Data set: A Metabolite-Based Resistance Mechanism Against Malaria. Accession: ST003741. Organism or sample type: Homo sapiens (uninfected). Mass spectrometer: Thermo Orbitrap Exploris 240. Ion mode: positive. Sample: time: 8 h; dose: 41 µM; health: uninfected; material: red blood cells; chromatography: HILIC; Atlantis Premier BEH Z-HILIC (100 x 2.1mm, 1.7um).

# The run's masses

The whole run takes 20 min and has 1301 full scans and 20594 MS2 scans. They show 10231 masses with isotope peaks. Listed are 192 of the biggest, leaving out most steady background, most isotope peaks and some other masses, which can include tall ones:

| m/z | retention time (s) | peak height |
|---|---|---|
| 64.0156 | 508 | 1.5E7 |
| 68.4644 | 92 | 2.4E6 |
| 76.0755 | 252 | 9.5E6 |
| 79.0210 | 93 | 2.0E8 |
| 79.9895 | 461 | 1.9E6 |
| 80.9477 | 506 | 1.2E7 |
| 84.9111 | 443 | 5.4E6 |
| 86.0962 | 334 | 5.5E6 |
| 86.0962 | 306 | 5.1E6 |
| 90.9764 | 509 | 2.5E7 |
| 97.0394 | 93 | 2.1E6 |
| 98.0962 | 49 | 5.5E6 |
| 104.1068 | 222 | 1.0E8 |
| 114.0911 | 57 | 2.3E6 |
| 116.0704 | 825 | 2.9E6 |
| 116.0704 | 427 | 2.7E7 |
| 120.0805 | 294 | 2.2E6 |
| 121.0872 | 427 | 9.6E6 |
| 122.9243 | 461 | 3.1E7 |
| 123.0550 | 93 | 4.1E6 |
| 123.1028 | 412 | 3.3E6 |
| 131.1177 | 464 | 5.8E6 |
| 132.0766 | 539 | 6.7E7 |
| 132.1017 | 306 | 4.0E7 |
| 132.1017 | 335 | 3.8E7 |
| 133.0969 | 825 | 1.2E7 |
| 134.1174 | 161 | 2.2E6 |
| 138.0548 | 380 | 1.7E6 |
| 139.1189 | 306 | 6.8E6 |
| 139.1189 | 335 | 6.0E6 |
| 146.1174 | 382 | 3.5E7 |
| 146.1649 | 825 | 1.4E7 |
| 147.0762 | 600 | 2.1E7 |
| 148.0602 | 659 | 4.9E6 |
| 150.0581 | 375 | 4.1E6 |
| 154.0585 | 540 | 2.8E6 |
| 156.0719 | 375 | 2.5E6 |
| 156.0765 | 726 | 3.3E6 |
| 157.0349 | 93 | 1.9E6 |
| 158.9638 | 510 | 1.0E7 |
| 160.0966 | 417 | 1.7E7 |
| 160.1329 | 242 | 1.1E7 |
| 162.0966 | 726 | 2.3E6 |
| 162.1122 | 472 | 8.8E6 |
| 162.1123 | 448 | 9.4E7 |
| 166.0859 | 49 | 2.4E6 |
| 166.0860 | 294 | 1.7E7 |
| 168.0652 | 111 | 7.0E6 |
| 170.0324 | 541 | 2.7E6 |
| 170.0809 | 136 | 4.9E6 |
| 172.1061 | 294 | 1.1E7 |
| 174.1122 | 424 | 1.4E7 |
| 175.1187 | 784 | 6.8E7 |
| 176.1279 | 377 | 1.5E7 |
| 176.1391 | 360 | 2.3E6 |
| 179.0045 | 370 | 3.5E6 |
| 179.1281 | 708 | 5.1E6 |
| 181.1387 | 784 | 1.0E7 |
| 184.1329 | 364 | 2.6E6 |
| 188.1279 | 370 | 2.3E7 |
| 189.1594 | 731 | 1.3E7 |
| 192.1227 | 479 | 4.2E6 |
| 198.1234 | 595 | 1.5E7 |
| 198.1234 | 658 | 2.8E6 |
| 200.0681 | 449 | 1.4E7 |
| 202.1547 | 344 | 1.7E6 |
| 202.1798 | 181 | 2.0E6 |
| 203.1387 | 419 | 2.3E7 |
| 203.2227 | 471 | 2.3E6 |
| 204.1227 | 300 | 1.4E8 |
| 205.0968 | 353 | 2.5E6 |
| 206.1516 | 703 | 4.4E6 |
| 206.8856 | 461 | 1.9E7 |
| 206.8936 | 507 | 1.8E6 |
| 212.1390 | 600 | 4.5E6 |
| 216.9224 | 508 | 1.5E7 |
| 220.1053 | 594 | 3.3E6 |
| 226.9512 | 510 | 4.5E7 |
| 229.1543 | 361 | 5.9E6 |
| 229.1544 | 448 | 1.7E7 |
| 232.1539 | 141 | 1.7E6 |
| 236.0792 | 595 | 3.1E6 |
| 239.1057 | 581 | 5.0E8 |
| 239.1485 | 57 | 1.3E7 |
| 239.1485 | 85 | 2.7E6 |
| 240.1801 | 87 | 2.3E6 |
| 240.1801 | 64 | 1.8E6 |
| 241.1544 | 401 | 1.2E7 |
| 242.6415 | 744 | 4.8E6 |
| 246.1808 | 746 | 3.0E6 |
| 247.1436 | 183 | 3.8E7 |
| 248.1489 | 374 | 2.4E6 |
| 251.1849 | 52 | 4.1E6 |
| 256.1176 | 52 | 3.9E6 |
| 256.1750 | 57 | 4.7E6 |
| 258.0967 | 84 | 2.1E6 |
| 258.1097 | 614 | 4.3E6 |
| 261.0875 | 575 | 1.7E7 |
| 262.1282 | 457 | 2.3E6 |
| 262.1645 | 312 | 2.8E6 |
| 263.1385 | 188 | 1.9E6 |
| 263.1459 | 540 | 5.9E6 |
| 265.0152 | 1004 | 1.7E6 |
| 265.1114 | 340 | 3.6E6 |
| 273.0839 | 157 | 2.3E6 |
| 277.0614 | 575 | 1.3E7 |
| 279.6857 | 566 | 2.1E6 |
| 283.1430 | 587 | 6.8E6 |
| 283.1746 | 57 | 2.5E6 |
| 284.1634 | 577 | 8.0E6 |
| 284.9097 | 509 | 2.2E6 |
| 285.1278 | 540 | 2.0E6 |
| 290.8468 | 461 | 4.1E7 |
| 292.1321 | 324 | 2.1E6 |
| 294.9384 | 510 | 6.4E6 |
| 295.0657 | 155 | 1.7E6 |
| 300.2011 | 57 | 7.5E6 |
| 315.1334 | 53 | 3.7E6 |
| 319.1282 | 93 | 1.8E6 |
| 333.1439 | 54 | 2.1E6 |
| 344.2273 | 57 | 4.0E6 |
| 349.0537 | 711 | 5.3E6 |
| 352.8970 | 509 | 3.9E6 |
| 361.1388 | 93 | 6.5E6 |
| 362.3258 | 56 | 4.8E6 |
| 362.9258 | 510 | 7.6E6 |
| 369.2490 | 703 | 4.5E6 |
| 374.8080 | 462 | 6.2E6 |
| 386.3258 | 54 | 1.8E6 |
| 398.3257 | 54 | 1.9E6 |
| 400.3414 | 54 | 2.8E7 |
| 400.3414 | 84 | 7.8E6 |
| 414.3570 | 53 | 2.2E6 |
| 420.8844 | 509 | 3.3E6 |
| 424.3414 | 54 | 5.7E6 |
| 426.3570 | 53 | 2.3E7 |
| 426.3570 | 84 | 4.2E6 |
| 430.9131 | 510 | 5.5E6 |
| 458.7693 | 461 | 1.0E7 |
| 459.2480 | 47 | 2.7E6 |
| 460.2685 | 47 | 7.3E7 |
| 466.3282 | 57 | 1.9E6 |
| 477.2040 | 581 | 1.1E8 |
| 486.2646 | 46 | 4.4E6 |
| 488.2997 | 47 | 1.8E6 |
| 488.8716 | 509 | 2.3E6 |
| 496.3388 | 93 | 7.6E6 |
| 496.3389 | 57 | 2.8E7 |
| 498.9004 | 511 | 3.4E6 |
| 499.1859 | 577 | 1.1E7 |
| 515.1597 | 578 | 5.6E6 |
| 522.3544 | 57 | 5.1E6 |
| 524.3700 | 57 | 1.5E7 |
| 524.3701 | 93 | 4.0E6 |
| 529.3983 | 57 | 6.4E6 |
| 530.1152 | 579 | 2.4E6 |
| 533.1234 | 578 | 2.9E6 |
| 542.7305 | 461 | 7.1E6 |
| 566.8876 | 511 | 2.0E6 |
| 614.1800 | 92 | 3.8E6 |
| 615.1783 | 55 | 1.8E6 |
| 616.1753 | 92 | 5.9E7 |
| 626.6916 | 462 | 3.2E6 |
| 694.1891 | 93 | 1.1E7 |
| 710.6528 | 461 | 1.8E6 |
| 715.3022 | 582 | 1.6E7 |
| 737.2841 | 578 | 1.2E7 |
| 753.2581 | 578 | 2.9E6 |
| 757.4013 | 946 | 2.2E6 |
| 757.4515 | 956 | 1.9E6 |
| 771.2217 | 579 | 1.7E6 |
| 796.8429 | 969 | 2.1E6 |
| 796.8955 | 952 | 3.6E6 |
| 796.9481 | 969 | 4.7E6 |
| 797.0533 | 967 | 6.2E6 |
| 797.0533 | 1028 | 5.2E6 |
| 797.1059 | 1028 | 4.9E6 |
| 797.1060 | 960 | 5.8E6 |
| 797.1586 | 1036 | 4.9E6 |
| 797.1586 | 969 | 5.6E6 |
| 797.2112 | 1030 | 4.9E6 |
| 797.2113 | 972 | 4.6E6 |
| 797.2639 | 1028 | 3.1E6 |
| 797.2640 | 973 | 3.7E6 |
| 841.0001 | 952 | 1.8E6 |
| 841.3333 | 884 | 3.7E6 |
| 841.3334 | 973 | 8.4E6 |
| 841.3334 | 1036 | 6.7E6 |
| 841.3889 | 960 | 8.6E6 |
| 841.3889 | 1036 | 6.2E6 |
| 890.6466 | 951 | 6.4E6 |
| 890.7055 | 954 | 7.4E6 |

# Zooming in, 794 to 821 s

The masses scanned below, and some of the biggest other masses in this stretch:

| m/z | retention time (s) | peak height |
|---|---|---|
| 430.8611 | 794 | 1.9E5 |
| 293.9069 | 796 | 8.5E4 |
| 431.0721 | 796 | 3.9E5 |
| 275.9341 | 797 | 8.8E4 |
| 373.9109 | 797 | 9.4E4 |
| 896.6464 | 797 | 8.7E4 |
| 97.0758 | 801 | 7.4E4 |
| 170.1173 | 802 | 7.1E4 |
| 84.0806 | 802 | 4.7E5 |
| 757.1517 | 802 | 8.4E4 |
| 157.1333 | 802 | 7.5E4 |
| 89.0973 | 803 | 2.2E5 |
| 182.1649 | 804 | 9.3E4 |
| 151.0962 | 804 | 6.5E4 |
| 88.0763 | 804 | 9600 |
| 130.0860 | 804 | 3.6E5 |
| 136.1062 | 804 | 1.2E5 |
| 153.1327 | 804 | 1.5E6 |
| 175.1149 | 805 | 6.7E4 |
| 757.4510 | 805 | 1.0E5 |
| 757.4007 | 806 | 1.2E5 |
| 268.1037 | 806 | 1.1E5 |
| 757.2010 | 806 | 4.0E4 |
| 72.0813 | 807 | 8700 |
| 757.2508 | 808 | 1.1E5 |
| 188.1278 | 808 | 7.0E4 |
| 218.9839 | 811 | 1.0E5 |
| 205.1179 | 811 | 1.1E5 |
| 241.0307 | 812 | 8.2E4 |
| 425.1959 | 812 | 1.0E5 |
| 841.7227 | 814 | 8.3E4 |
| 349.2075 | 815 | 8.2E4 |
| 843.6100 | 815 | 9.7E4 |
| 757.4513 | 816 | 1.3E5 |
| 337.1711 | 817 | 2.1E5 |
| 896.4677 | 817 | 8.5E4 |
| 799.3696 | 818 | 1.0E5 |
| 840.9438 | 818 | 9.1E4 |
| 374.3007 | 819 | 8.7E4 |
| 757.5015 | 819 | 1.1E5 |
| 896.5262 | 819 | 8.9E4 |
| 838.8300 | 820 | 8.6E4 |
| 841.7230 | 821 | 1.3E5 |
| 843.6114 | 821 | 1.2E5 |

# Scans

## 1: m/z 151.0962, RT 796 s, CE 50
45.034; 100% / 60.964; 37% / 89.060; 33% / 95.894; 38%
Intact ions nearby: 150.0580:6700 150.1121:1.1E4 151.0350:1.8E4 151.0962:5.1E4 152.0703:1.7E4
C6H15O4+; most likely C6H14O4 as [M+H]+. No structure assigned. Estimated probability 0.91.
Fragment ions:
- 45.034 = C2H5O+
- 89.060 = C4H9O2+ (loss of C2H6O2)
Structure candidates for C6H14O4 [M+H]+, most likely first:
- Triethylene glycol, OCCOCCOCCO 0.38
- other 0.62

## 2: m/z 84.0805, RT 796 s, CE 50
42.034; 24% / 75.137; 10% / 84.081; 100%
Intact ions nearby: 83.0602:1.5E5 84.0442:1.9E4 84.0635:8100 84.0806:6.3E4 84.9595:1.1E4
C5H10N+; most likely C5H9N as [M+H]+. No structure assigned. This scan alone may not settle the call. Estimated probability 0.77.
Fragment ions:
- 42.034 = C2H4N+ (loss of C3H6)
- 84.081 = C5H10N+ precursor
Structure candidates, most likely first:
- Pentanenitrile, CCCCC#N as [M+H]+ 0.13
- Prolinol, OCC1CCCN1 as [M+H-H2O]+ 0.05
- piperidin-4-ol, OC1CCNCC1 as [M+H-H2O]+ 0.04
- other 0.78

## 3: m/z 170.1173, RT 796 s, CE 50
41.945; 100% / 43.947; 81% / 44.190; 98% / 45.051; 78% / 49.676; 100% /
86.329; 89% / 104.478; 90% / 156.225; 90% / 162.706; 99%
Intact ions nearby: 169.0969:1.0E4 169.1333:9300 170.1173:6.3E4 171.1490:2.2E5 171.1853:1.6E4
Ion formula C9H16NO2+; adduct and structure open. Some main peaks are unassigned, so the spectrum may be mixed.

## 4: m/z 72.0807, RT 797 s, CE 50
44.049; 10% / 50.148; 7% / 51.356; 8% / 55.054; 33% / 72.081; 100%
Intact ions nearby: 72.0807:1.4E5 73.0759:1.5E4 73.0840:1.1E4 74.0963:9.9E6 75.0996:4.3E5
C4H10N+; most likely C4H9N as [M+H]+. No structure assigned. Estimated probability 0.88.
Fragment ions:
- 44.049 = C2H6N+ (loss of C2H4)
- 55.054 = C4H7+ (loss of NH3)
- 72.081 = C4H10N+ precursor
Structure candidates, most likely first:
- Pyrrolidine, C1CCNC1 as [M+H]+ 0.22
- 1-aminobutan-2-ol, CCC(O)CN as [M+H-H2O]+ 0.03
- other 0.75

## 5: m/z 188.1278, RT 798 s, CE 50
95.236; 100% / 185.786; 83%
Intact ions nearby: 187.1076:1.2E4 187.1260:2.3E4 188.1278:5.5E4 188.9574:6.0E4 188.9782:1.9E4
Ion formula C9H18NO3+; adduct and structure open. This scan alone may not settle the call. Some main peaks are unassigned, so the spectrum may be mixed.

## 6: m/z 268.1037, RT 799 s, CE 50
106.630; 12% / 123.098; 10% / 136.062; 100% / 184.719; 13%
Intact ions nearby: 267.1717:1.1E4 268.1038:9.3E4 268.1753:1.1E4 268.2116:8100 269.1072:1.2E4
Ion formula C10H14N5O4+; adduct and structure open. This scan alone may not settle the call. Estimated probability 0.95.
Fragment ions:
- 136.062 = C5H6N5+
Structure candidates for C10H13N5O4 [M+H]+, most likely first:
- 2-(hydroxymethyl)-5-(2-imino-1H-purin-9-yl)oxolane-3,4-diol, N=c1nc2c(c[nH]1)ncn2C1OC(CO)C(O)C1O 0.14
- Adenosine, Nc1ncnc2c1ncn2C1OC(CO)C(O)C1O 0.05
- 2-(6-aminopurin-9-yl)oxane-3,4,5-triol, Nc1ncnc2c1ncn2C1OCC(O)C(O)C1O 0.04
- other 0.77

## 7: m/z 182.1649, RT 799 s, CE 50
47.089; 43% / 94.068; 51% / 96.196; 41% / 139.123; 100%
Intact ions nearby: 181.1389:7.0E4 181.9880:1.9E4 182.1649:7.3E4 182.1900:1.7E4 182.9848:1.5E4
C10H20N3+; most likely C10H19N3 as [M+H]+. No structure assigned. Some main peaks are unassigned, so the spectrum may be mixed.

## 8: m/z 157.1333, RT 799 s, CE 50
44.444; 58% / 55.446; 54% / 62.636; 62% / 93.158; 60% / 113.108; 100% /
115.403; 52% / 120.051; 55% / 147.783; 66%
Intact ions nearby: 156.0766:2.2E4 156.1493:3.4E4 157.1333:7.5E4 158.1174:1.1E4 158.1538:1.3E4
Ion formula C8H17N2O+; adduct and structure open. This scan alone may not settle the call. Some main peaks are unassigned, so the spectrum may be mixed.

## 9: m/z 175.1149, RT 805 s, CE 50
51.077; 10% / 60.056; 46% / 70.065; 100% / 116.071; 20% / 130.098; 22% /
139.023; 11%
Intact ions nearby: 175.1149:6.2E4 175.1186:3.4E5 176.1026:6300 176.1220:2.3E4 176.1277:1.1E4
Not annotated. The spectrum may be mixed.

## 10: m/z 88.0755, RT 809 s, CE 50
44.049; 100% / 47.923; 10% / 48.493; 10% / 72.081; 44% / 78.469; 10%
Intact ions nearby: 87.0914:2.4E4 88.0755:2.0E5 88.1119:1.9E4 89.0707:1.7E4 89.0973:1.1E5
C4H10NO+; most likely C4H9NO as [M+H]+. No structure assigned. Estimated probability 0.76.
Fragment ions:
- 44.049 = C2H6N+ (loss of C2H4O)
Structure candidates for C4H9NO [M+H]+, most likely first:
- Dimethylacetamide, CC(=O)N(C)C 0.18
- Isobutyramide, CC(C)C(N)=O 0.05
- Butyramide, CCCC(N)=O 0.04
- other 0.73

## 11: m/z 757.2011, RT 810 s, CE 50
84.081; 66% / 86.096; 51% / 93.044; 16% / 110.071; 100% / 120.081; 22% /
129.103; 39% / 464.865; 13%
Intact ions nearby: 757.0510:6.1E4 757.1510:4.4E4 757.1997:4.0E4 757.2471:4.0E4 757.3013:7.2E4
Ranked ion formulas (unconfirmed): C23H42N4O22P+, score 0.13. Low-mass fragments fit 120.081 C8H10N+, 110.071 C5H8N3+, 93.044 C5H5N2+, 86.096 C5H12N+, 84.081 C5H10N+. Commonly read as 120.081 (phenylalanine immonium), 110.071 (histidine immonium), 86.096 (leucine or isoleucine immonium), though other structures fit. The spectrum may be mixed.

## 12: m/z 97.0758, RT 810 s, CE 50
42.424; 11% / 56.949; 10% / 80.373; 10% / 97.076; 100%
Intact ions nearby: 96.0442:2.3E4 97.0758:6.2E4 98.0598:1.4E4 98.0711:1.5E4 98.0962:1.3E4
Tentative composition C5H9N2+. This scan alone may not settle the call.

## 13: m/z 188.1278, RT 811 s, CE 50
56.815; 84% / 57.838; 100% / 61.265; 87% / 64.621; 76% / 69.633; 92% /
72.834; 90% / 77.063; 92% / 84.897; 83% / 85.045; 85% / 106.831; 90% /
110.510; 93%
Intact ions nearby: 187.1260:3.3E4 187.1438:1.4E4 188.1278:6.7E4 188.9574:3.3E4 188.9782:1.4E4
Ion formula C9H18NO3+; adduct and structure open. This scan alone may not settle the call. Some main peaks are unassigned, so the spectrum may be mixed.

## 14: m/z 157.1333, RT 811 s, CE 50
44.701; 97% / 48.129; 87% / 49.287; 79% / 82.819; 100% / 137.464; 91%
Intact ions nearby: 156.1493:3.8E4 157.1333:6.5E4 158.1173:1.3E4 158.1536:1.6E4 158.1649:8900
Ion formula C8H17N2O+; adduct and structure open. This scan alone may not settle the call. Some main peaks are unassigned, so the spectrum may be mixed.

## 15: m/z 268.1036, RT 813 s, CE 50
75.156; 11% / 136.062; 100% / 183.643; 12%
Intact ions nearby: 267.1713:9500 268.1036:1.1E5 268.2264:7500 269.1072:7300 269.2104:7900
Ion formula C10H14N5O4+; adduct and structure open. This scan alone may not settle the call. Estimated probability 0.97.
Fragment ions:
- 136.062 = C5H6N5+
Structure candidates for C10H13N5O4 [M+H]+, most likely first:
- 2-(hydroxymethyl)-5-(2-imino-1H-purin-9-yl)oxolane-3,4-diol, N=c1nc2c(c[nH]1)ncn2C1OC(CO)C(O)C1O 0.14
- Adenosine, Nc1ncnc2c1ncn2C1OC(CO)C(O)C1O 0.05
- Nc1nncc2c1ncn2C1OC(CO)C(O)C1O 0.04
- other 0.77

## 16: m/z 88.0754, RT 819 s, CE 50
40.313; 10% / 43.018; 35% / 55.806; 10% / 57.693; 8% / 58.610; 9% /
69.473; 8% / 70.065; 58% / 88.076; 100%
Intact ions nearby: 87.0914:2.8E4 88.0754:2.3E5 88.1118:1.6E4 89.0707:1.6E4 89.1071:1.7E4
C4H10NO+; most likely C4H9NO as [M+H]+. No structure assigned. Estimated probability 0.88.
Fragment ions:
- 43.018 = C2H3O+ (loss of C2H7N)
- 70.065 = C4H8N+ (loss of H2O)
- 88.076 = C4H10NO+ precursor
Structure candidates for C4H9NO [M+H]+, most likely first:
- Dimethylacetamide, CC(=O)N(C)C 0.24
- 3-aminobutan-2-one, CC(=O)C(C)N 0.07
- pyrrolidin-3-ol, OC1CCNC1 0.04
- 2-(1-Aziridinyl)ethanol, OCCN1CC1 0.03
- other 0.62

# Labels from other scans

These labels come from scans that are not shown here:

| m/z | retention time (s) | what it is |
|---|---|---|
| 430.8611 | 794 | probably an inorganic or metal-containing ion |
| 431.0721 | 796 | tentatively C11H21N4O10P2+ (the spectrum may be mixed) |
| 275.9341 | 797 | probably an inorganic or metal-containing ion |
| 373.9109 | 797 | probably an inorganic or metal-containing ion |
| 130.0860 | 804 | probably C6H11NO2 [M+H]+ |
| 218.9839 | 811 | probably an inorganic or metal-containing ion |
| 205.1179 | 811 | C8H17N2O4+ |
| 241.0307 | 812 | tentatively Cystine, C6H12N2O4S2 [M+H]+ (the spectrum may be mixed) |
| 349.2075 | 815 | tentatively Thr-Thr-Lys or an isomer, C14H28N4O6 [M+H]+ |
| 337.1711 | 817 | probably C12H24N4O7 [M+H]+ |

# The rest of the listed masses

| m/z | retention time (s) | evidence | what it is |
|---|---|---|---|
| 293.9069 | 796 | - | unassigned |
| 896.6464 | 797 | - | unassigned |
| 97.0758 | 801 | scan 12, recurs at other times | tentatively C5H9N2+ (perhaps background, or a peak's tail) |
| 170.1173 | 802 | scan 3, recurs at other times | probably C9H16NO2+ (the spectrum may be mixed) (perhaps background, or a peak's tail) |
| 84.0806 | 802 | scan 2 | probably C5H9N [M+H]+ |
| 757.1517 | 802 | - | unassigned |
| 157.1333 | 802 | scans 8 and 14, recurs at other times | probably C8H17N2O+ (the spectrum may be mixed) (perhaps background, or a peak's tail) |
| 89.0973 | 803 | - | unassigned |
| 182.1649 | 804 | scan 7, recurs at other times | probably C10H19N3 [M+H]+ (the spectrum may be mixed) (perhaps background, or a peak's tail) |
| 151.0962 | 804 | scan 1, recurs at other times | probably C6H14O4 [M+H]+ (perhaps background, or a peak's tail) |
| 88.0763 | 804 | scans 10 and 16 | probably C4H9NO [M+H]+ |
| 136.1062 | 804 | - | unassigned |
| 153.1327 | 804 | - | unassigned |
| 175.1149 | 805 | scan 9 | unassigned |
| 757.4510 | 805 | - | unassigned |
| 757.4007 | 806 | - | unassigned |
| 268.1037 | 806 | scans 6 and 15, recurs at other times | probably C10H14N5O4+ (perhaps background, or a peak's tail) |
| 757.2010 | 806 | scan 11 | unassigned |
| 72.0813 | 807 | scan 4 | probably C4H9N [M+H]+ |
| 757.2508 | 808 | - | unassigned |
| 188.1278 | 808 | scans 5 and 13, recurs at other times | probably C9H18NO3+ (the spectrum may be mixed) (perhaps background, or a peak's tail) |
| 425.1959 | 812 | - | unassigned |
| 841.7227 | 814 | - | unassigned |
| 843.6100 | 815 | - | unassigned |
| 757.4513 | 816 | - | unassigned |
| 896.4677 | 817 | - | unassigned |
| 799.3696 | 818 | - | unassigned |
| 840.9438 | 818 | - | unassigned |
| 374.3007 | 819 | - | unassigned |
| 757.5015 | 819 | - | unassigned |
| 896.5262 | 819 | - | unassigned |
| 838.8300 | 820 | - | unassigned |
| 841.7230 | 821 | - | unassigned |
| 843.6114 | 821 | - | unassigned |